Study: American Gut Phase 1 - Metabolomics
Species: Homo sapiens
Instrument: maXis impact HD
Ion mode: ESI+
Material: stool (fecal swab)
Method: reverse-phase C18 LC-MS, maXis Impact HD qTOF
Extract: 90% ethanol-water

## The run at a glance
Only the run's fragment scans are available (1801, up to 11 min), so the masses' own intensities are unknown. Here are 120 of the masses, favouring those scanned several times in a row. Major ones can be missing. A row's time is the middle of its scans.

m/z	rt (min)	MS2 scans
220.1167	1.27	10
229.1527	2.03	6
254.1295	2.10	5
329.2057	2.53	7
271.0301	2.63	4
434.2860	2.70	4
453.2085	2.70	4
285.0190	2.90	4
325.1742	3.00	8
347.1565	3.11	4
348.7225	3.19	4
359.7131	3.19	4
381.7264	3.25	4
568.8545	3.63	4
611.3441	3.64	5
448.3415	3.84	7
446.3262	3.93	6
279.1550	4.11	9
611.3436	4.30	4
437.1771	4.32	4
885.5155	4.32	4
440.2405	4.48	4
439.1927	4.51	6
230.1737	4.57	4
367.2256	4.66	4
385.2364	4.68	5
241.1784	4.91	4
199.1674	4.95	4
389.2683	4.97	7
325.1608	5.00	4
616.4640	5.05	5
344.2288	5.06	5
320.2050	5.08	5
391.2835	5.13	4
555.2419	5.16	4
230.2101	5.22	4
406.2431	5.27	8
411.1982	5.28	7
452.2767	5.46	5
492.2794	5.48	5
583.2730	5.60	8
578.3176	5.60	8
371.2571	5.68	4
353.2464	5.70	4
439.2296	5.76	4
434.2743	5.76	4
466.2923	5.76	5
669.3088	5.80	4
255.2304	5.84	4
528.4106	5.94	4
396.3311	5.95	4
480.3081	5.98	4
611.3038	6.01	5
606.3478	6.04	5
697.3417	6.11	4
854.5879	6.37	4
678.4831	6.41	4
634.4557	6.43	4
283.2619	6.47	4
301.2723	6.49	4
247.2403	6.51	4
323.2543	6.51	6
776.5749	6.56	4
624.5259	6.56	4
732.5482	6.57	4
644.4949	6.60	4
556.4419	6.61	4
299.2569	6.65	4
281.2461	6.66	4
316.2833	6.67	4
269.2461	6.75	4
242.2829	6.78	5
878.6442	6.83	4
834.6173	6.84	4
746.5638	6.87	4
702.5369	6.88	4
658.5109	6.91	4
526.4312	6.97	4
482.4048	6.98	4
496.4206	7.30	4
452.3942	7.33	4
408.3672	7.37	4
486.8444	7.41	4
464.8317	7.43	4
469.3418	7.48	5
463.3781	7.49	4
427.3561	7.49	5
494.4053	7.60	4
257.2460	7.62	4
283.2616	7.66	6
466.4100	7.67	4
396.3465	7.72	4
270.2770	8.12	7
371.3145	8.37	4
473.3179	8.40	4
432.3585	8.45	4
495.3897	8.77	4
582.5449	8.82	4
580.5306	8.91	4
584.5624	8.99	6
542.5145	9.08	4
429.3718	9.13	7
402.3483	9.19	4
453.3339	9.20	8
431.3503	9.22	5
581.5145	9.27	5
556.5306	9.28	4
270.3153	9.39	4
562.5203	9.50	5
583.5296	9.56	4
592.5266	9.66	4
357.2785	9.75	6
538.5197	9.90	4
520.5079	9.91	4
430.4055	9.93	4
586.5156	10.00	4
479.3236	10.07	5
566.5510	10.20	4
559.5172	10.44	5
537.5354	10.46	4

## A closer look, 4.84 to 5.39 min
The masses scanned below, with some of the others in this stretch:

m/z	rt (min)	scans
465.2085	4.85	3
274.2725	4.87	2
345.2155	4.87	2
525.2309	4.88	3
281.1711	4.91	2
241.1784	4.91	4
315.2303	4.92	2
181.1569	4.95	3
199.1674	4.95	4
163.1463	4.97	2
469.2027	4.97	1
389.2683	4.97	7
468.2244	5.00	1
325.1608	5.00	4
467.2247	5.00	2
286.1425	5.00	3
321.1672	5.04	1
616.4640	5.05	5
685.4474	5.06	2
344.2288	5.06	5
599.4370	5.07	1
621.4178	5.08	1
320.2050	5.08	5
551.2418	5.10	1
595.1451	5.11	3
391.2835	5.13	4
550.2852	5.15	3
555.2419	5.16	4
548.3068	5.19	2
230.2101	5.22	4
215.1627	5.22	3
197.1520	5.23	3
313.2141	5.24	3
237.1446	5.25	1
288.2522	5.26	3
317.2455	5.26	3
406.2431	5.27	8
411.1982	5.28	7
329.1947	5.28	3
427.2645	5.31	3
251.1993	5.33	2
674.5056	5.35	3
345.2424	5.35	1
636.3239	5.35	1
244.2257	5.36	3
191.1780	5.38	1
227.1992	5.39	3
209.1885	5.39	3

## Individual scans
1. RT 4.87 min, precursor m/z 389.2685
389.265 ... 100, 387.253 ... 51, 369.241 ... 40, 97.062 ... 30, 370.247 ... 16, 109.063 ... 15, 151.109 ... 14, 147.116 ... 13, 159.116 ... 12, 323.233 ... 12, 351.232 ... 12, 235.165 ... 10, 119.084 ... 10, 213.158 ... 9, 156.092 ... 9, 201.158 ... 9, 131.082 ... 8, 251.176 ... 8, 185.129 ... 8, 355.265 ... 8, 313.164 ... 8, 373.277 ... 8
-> Composition C24H37O4+; not identified further. This scan alone may not settle the call.

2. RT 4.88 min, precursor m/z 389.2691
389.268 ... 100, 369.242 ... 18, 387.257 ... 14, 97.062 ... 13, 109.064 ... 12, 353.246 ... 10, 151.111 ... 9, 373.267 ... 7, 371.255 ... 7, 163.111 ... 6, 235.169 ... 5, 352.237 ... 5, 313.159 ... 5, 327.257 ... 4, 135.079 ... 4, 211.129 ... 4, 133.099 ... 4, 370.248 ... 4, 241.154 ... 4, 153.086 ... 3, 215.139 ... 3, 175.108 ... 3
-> Composition C24H37O4+; not identified further. This scan alone may not settle the call.

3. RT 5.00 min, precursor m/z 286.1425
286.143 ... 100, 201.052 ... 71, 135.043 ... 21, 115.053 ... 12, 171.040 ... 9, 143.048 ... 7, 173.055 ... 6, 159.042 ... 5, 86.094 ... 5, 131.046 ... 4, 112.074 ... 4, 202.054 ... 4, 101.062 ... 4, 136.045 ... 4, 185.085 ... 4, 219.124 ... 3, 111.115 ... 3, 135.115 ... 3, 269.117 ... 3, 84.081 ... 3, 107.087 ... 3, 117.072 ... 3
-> Level 3: C17H19NO3 | [M+H]+ | Piperine or isomer | O=C(C=CC=Cc1ccc2c(c1)OCO2)N1CCCCC1.
Peak formulas, by exact mass: 84.081 C5H10N+ | 86.094 C5H12N+ | 112.074 C6H10NO+ | 115.053 C9H7+ | 135.043 C8H7O2+ | 143.048 C10H7O+ | 159.042 C10H7O2+ | 201.052 C12H9O3+ loss of C5H11N | 286.143 precursor

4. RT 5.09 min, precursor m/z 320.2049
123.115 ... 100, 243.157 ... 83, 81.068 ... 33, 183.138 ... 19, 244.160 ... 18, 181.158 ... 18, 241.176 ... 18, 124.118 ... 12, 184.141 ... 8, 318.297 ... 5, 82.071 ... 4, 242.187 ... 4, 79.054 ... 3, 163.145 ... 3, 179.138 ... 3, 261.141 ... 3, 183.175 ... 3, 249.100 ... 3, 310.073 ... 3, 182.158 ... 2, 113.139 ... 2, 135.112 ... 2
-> C15H30NO6+; most likely C15H26O6 as [M+NH4]+. No structure assigned.
Peak formulas, by exact mass: 81.068 C6H9+ | 123.115 C9H15+ | 181.158 C12H21O+ | 183.138 C11H19O2+ | 241.176 C14H25O3+ loss of CH5NO3 | 243.157 C13H23O4+ loss of C2H7NO2

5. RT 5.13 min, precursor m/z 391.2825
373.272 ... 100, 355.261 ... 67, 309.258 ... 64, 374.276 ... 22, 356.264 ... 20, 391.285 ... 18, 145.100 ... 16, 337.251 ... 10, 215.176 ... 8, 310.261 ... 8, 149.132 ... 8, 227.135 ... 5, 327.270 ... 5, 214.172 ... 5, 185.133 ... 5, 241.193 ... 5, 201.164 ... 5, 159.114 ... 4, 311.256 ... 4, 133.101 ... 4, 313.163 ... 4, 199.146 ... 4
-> Level 3: C24H38O4 | [M+H]+ | 12-Ketolithocholic acid or isomer | CC(CCC(=O)O)C1CCC2C3CCC4CC(O)CCC4(C)C3CC(=O)C12C.
Peak formulas, by exact mass: 145.100 C11H13+ | 149.132 C11H17+ | 199.146 C15H19+ | 201.164 C15H21+ | 215.176 C16H23+ | 309.258 C23H33+ | 337.251 C24H33O+ loss of 3 H2O | 355.261 C24H35O2+ loss of 2 H2O | 373.272 C24H37O3+ loss of H2O | 391.285 precursor

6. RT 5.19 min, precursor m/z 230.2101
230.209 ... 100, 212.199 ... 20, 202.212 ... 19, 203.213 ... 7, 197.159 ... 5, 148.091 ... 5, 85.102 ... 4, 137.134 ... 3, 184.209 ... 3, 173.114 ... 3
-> Composition C13H28NO2+; not identified further. This scan alone may not settle the call.

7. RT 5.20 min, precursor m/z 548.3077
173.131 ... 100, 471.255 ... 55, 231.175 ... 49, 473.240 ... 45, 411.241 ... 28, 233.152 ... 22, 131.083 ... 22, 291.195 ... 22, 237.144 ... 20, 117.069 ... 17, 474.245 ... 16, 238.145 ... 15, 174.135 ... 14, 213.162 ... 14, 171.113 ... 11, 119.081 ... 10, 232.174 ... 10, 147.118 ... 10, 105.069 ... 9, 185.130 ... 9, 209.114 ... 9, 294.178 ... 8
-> Ion formula probably C26H46NO11+. This scan alone may not settle the call.
Peak formulas, by exact mass: 105.069 C8H9+ | 117.069 C9H9+ | 131.083 C10H11+ | 173.131 C13H17+ | 185.130 C14H17+ | 209.114 C12H17O3+ | 213.162 C16H21+ | 231.175 C16H23O+ | 233.152 C15H21O2+ | 237.144 C14H21O3+ | 471.255 C24H39O9+ loss of C2H7NO2

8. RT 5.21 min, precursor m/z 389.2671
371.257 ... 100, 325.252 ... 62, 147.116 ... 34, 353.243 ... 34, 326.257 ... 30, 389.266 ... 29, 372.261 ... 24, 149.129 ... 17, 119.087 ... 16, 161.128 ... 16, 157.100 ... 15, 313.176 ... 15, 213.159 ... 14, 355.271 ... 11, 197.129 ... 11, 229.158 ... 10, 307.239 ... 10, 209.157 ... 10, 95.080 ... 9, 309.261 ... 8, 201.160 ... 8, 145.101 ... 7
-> C24H37O4+; most likely C24H36O4 as [M+H]+. No structure assigned.
Peak formulas, by exact mass: 145.101 C11H13+ | 147.116 C11H15+ | 149.129 C11H17+ | 157.100 C12H13+ | 197.129 C15H17+ | 201.160 C15H21+ | 213.159 C16H21+ | 229.158 C16H21O+ | 307.239 C23H31+ | 325.252 C23H33O+ loss of CH2O2 + H2O | 353.243 C24H33O2+ loss of 2 H2O | 371.257 C24H35O3+ loss of H2O | 389.266 precursor
Ranked candidates for C24H36O4 [M+H]+: 3,12-Diketocholanic acid, CC(CCC(=O)O)C1CCC2C3CCC4CC(=O)CCC4(C)C3CC(=O)C12C 32% | 7,12-Dioxo-5beta-cholan-24-oic acid, CC(CCC(=O)O)C1CCC2C3C(=O)CC4CCCCC4(C)C3CC(=O)C12C 5% | other 63%

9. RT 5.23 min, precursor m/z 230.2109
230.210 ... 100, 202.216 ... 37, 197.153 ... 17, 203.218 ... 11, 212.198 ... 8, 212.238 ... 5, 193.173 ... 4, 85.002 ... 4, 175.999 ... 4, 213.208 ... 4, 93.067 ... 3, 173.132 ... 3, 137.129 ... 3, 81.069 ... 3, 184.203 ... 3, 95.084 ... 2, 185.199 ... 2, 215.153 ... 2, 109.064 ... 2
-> Ion formula probably C13H28NO2+.
Peak formulas, by exact mass: 81.069 C6H9+ | 93.067 C7H9+ | 95.084 C7H11+ | 109.064 C7H9O+ | 184.203 C12H26N+ loss of CH2O2 | 202.216 C12H28NO+ loss of CO | 212.198 C13H26NO+ loss of H2O | 230.210 precursor

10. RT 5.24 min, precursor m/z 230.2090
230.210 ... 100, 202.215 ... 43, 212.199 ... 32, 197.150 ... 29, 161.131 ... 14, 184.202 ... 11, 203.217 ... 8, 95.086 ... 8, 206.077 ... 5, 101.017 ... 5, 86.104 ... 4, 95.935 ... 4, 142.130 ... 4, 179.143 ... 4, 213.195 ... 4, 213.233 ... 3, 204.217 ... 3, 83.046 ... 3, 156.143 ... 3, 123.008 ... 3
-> Ion formula probably C13H28NO2+.
Peak formulas, by exact mass: 184.202 C12H26N+ loss of CH2O2 | 202.215 C12H28NO+ loss of CO | 212.199 C13H26NO+ loss of H2O | 230.210 precursor

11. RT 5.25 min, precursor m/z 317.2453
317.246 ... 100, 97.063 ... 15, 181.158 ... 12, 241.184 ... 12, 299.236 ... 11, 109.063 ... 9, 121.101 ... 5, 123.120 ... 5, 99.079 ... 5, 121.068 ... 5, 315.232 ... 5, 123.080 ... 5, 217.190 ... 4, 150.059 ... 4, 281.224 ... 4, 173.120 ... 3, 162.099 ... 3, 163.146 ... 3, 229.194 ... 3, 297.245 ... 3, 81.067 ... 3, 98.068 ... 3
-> Composition C21H33O2+; not identified further.
Peak formulas, by exact mass: 81.067 C6H9+ | 97.063 C6H9O+ | 99.079 C6H11O+ | 109.063 C7H9O+ | 121.101 C9H13+ | 123.080 C8H11O+ | 163.146 C12H19+ | 181.158 C12H21O+ | 229.194 C17H25+ loss of C4H8O2 | 281.224 C21H29+ loss of 2 H2O | 299.236 C21H31O+ loss of H2O | 317.246 precursor
Ranked candidates for C21H32O2 [M+H]+: 20-hydroxypregn-4-en-3-one, CC(O)C1CCC2C3CCC4=CC(=O)CCC4(C)C3CCC12C 19% | Ethyltestosterone, CCC1(O)CCC2C3CCC4=CC(=O)CCC4(C)C3CCC21C 9% | Norboletone, CCC1(O)CCC2C3CCC4=CC(=O)CCC4C3CCC21CC 5% | CC1CC2C3CCC4=CC(=O)CCC4(C)C3CCC2(C)C1(C)O 5% | Calusterone, CC1CC2=CC(=O)CCC2(C)C2CCC3(C)C(CCC3(C)O)C12 5% | other 57%

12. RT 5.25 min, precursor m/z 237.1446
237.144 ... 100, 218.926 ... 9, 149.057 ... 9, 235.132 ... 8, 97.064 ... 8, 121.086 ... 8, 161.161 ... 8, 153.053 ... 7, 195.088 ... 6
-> Composition C12H22NaO3+; not identified further. This ion alone may not settle the call.

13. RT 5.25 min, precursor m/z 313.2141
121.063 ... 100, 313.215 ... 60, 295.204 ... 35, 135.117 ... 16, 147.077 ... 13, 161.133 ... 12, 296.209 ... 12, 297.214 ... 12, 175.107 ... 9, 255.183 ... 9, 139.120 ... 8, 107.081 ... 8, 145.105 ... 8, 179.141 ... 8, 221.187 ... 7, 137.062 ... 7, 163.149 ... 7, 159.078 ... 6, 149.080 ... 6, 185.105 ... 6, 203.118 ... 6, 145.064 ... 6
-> C21H29O2+; most likely C21H28O2 as [M+H]+. No structure assigned.
Peak formulas, by exact mass: 121.063 C8H9O+ | 135.117 C10H15+ | 145.064 C10H9O+ | 147.077 C10H11O+ | 159.078 C11H11O+ | 179.141 C12H19O+ | 221.187 C15H25O+ loss of C6H4O | 295.204 C21H27O+ loss of H2O | 313.215 precursor
Ranked candidates for C21H28O2 [M+H]+: Delta(1)-progesterone, CC(=O)C1CCC2C3CCC4=CC(=O)C=CC4(C)C3CCC12C 25% | 15beta-hydroxypregna-1,4,20-trien-3-one, C=CC1CC(O)C2C3CCC4=CC(=O)C=CC4(C)C3CCC12C 13% | other 62%

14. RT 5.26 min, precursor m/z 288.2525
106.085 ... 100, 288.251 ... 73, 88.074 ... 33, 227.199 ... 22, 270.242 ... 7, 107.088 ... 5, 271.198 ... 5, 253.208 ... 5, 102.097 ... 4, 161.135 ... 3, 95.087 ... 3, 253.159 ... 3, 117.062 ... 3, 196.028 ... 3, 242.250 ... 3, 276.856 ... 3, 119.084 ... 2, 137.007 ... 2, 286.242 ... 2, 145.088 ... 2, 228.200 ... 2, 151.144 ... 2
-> [M+H]+ of C16H33NO3: Lauryl diethanolamide, CCCCCCCCCCCC(=O)N(CCO)CCO, or an isomer much like it. Likely class: Fatty Acyls.
Peak formulas, by exact mass: 88.074 C4H10NO+ | 106.085 C4H12NO2+ | 227.199 C14H27O2+ loss of C2H7NO | 270.242 C16H32NO2+ loss of H2O | 288.251 precursor
Ranked candidates for C16H33NO3 [M+H]+: Lauryl diethanolamide, CCCCCCCCCCCC(=O)N(CCO)CCO 15% | other 85%

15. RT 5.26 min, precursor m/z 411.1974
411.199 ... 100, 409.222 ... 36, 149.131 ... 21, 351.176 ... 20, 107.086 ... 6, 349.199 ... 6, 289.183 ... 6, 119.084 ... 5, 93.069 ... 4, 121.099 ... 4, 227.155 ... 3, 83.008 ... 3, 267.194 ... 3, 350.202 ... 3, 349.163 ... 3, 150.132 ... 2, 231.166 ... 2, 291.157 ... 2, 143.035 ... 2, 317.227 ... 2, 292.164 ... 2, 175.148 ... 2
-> C19H32NaO8+; most likely C19H32O8 as [M+Na]+. No structure assigned.
Peak formulas, by exact mass: 83.008 C2H4NaO2+ | 93.069 C7H9+ | 107.086 C8H11+ | 149.131 C11H17+ | 175.148 C13H19+ | 267.194 C16H27O3+ | 349.199 C18H30NaO5+ loss of CH2O3 | 411.199 precursor

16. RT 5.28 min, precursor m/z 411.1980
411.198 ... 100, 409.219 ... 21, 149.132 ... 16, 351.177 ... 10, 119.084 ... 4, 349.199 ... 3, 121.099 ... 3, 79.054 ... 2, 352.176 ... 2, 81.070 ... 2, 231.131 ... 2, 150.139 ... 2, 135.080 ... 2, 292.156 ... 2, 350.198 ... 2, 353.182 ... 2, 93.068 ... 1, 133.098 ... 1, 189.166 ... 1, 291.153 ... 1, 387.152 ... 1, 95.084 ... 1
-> C19H32NaO8+; most likely C19H32O8 as [M+Na]+. No structure assigned.
Peak formulas, by exact mass: 79.054 C6H7+ | 81.070 C6H9+ | 121.099 C9H13+ | 135.080 C9H11O+ | 149.132 C11H17+ | 291.153 C15H24NaO4+ | 349.199 C18H30NaO5+ loss of CH2O3 | 411.198 precursor

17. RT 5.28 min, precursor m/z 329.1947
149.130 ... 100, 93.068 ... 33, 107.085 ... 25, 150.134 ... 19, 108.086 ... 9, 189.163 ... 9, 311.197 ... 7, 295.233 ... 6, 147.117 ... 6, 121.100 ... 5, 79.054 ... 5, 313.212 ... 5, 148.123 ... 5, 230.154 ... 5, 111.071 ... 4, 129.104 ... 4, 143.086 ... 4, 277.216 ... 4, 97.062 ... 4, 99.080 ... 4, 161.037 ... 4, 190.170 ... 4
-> C17H29O6+; most likely C17H28O6 as [M+H]+. No structure assigned.
Peak formulas, by exact mass: 79.054 C6H7+ | 93.068 C7H9+ | 107.085 C8H11+ | 121.100 C9H13+ | 149.130 C11H17+ | 189.163 C14H21+

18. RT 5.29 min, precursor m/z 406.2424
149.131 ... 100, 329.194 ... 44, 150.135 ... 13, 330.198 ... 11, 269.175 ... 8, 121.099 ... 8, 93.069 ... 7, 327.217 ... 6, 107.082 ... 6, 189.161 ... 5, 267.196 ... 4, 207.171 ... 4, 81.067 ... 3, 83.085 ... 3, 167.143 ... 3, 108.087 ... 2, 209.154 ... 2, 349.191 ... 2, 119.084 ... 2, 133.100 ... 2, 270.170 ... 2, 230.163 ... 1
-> Comes out with scan 15, and together they fit one molecule, C19H32O8, as [M+Na]+ there and [M+NH4]+ here. The ion is then C19H36NO8+.
Peak formulas, by exact mass: 93.069 C7H9+ | 121.099 C9H13+ | 149.131 C11H17+ | 189.161 C14H21+ | 327.217 C18H31O5+ loss of CH5NO3 | 329.194 C17H29O6+ loss of C2H7NO2

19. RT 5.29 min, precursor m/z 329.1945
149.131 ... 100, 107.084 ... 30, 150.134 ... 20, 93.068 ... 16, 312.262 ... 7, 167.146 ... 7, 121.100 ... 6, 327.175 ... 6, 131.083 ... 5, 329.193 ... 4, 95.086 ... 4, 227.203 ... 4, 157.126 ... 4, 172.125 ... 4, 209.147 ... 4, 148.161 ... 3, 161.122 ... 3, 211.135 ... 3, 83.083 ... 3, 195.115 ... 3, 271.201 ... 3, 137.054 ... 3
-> C17H29O6+; most likely C17H28O6 as [M+H]+. No structure assigned. Likely class: Carboxylic acids and derivatives.
Peak formulas, by exact mass: 93.068 C7H9+ | 95.086 C7H11+ | 107.084 C8H11+ | 121.100 C9H13+ | 131.083 C10H11+ | 149.131 C11H17+ | 329.193 precursor

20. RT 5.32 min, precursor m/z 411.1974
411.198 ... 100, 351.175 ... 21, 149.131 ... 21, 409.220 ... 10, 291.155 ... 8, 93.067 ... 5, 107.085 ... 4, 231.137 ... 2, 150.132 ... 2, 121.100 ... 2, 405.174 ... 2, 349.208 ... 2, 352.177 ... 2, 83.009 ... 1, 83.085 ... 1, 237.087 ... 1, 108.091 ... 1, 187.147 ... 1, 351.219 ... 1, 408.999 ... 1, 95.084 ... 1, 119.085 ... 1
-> C19H32NaO8+; most likely C19H32O8 as [M+Na]+. No structure assigned.
Peak formulas, by exact mass: 83.009 C2H4NaO2+ | 83.085 C6H11+ | 107.085 C8H11+ | 119.085 C9H11+ | 121.100 C9H13+ | 149.131 C11H17+ | 187.147 C14H19+ | 351.175 C17H28NaO6+ loss of C2H4O2 | 411.198 precursor

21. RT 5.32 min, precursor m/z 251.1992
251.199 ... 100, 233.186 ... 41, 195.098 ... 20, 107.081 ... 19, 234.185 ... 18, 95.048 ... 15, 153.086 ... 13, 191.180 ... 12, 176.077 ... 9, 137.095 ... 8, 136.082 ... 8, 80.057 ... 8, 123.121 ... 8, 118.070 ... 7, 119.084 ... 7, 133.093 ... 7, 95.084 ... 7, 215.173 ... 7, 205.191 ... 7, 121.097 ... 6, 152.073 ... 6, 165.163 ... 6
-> Composition C16H27O2+; not identified further.

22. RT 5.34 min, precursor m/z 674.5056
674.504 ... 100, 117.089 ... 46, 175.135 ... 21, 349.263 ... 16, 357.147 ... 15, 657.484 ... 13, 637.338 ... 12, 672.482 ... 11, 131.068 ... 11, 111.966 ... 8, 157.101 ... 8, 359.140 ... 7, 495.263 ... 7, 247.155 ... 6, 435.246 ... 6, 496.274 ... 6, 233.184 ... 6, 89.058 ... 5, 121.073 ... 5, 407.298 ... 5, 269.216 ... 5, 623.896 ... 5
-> Ion formula probably C33H72NO12+. This scan alone may not settle the call.

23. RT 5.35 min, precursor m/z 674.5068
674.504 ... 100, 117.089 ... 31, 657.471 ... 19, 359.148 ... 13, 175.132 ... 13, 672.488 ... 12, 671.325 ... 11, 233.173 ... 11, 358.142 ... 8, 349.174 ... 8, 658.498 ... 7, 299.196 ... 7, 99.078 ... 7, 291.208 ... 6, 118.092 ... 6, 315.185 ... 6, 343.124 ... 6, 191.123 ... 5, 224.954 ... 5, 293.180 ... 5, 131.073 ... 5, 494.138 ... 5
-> Tentatively PPG (11), CC(O)COC(C)COC(C)COC(C)COC(C)COC(C)COC(C)COC(C)COC(C)COC(C)COC(C)CO (C33H68O12, [M+NH4]+). This scan alone may not settle the call.
Peak formulas, by exact mass: 99.078 C6H11O+ | 117.089 C6H13O2+ | 175.132 C9H19O3+ | 233.173 C12H25O4+ | 291.208 C22H27+ | 299.196 C20H27O2+ | 657.471 C33H69O12+ loss of NH3 | 674.504 precursor
Ranked candidates for C33H68O12 [M+NH4]+: PPG (11), CC(O)COC(C)COC(C)COC(C)COC(C)COC(C)COC(C)COC(C)COC(C)COC(C)COC(C)CO 53% | other 47%

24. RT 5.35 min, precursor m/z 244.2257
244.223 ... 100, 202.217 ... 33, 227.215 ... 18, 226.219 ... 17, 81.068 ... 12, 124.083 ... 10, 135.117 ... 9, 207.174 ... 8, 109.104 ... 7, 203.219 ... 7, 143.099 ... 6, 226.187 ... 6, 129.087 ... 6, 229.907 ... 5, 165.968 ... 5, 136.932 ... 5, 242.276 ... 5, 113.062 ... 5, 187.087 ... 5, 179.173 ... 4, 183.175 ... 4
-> Composition C14H30NO2+; not identified further. This scan alone may not settle the call.

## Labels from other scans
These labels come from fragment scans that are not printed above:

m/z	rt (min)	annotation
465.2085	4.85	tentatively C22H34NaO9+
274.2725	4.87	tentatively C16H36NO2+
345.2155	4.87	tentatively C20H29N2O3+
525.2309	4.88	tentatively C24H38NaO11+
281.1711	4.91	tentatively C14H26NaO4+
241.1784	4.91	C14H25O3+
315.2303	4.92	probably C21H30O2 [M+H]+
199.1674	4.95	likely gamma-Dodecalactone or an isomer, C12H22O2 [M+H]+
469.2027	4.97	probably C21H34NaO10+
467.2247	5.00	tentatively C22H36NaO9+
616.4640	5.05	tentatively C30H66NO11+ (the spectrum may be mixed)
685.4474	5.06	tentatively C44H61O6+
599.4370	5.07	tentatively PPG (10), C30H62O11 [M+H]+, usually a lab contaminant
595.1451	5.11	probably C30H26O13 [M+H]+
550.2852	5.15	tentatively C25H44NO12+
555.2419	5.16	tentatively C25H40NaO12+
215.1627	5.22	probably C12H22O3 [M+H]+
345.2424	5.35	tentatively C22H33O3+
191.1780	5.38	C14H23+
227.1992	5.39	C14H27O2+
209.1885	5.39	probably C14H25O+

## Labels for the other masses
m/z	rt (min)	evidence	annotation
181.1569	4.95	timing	probably [M+H-H2O]+ of the molecule that gives 199.1674 (likely gamma-Dodecalactone or an isomer)
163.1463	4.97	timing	probably [M+H-2H2O]+ of the molecule that gives 199.1674 (likely gamma-Dodecalactone or an isomer)
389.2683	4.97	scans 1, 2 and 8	probably C24H36O4 [M+H]+
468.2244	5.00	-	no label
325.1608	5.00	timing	probably [M+Na]+ of the molecule that gives 320.2050 (C15H26O6)
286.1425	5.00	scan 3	tentatively Piperine or an isomer, C17H19NO3 [M+H]+
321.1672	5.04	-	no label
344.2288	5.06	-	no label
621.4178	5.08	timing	probably [M+Na]+ of the molecule that gives 599.4370 (tentatively PPG (10)), usually a lab contaminant
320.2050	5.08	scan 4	probably C15H26O6 [M+NH4]+
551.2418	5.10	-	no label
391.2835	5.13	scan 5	tentatively 12-Ketolithocholic acid or an isomer, C24H38O4 [M+H]+
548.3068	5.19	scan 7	tentatively C26H46NO11+
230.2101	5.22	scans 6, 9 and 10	probably C13H28NO2+
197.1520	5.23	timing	probably [M+H-H2O]+ of the molecule that gives 215.1627 (C12H22O3)
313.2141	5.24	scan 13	probably C21H28O2 [M+H]+
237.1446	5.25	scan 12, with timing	probably [M+Na]+ of the molecule that gives 215.1627 (C12H22O3)
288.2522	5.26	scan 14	Lauryl diethanolamide or an isomer, C16H33NO3 [M+H]+, usually a lab contaminant
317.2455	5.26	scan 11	C21H33O2+
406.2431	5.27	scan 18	probably C19H32O8 [M+NH4]+
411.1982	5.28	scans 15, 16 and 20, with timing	probably [M+Na]+ of the molecule that gives 406.2431 (C19H32O8)
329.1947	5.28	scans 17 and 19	probably C17H28O6 [M+H]+
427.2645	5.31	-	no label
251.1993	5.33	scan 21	probably C16H27O2+
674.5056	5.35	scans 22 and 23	tentatively PPG (11), C33H68O12 [M+NH4]+, usually a lab contaminant
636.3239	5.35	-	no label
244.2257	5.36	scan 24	probably C14H30NO2+

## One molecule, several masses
- At 4.95 min, 3 masses probably come from one molecule, likely gamma-Dodecalactone or an isomer (C12H22O2): 199.1674 [M+H]+, 181.1569 [M+H-H2O]+ and 163.1463 [M+H-2H2O]+.
- At 5.07 min, 2 masses probably come from one molecule, tentatively PPG (10) (C30H62O11), usually a lab contaminant: 599.4370 [M+H]+ and 621.4178 [M+Na]+.
- At 5.08 min, 2 masses probably come from one molecule, C15H26O6: 320.2050 [M+NH4]+ and 325.1608 [M+Na]+.
- At 5.22 min, 3 masses probably come from one molecule, C12H22O3: 215.1627 [M+H]+, 237.1446 [M+Na]+ and 197.1520 [M+H-H2O]+.
- At 5.27 min, 2 masses probably come from one molecule, C19H32O8: 406.2431 [M+NH4]+ and 411.1982 [M+Na]+.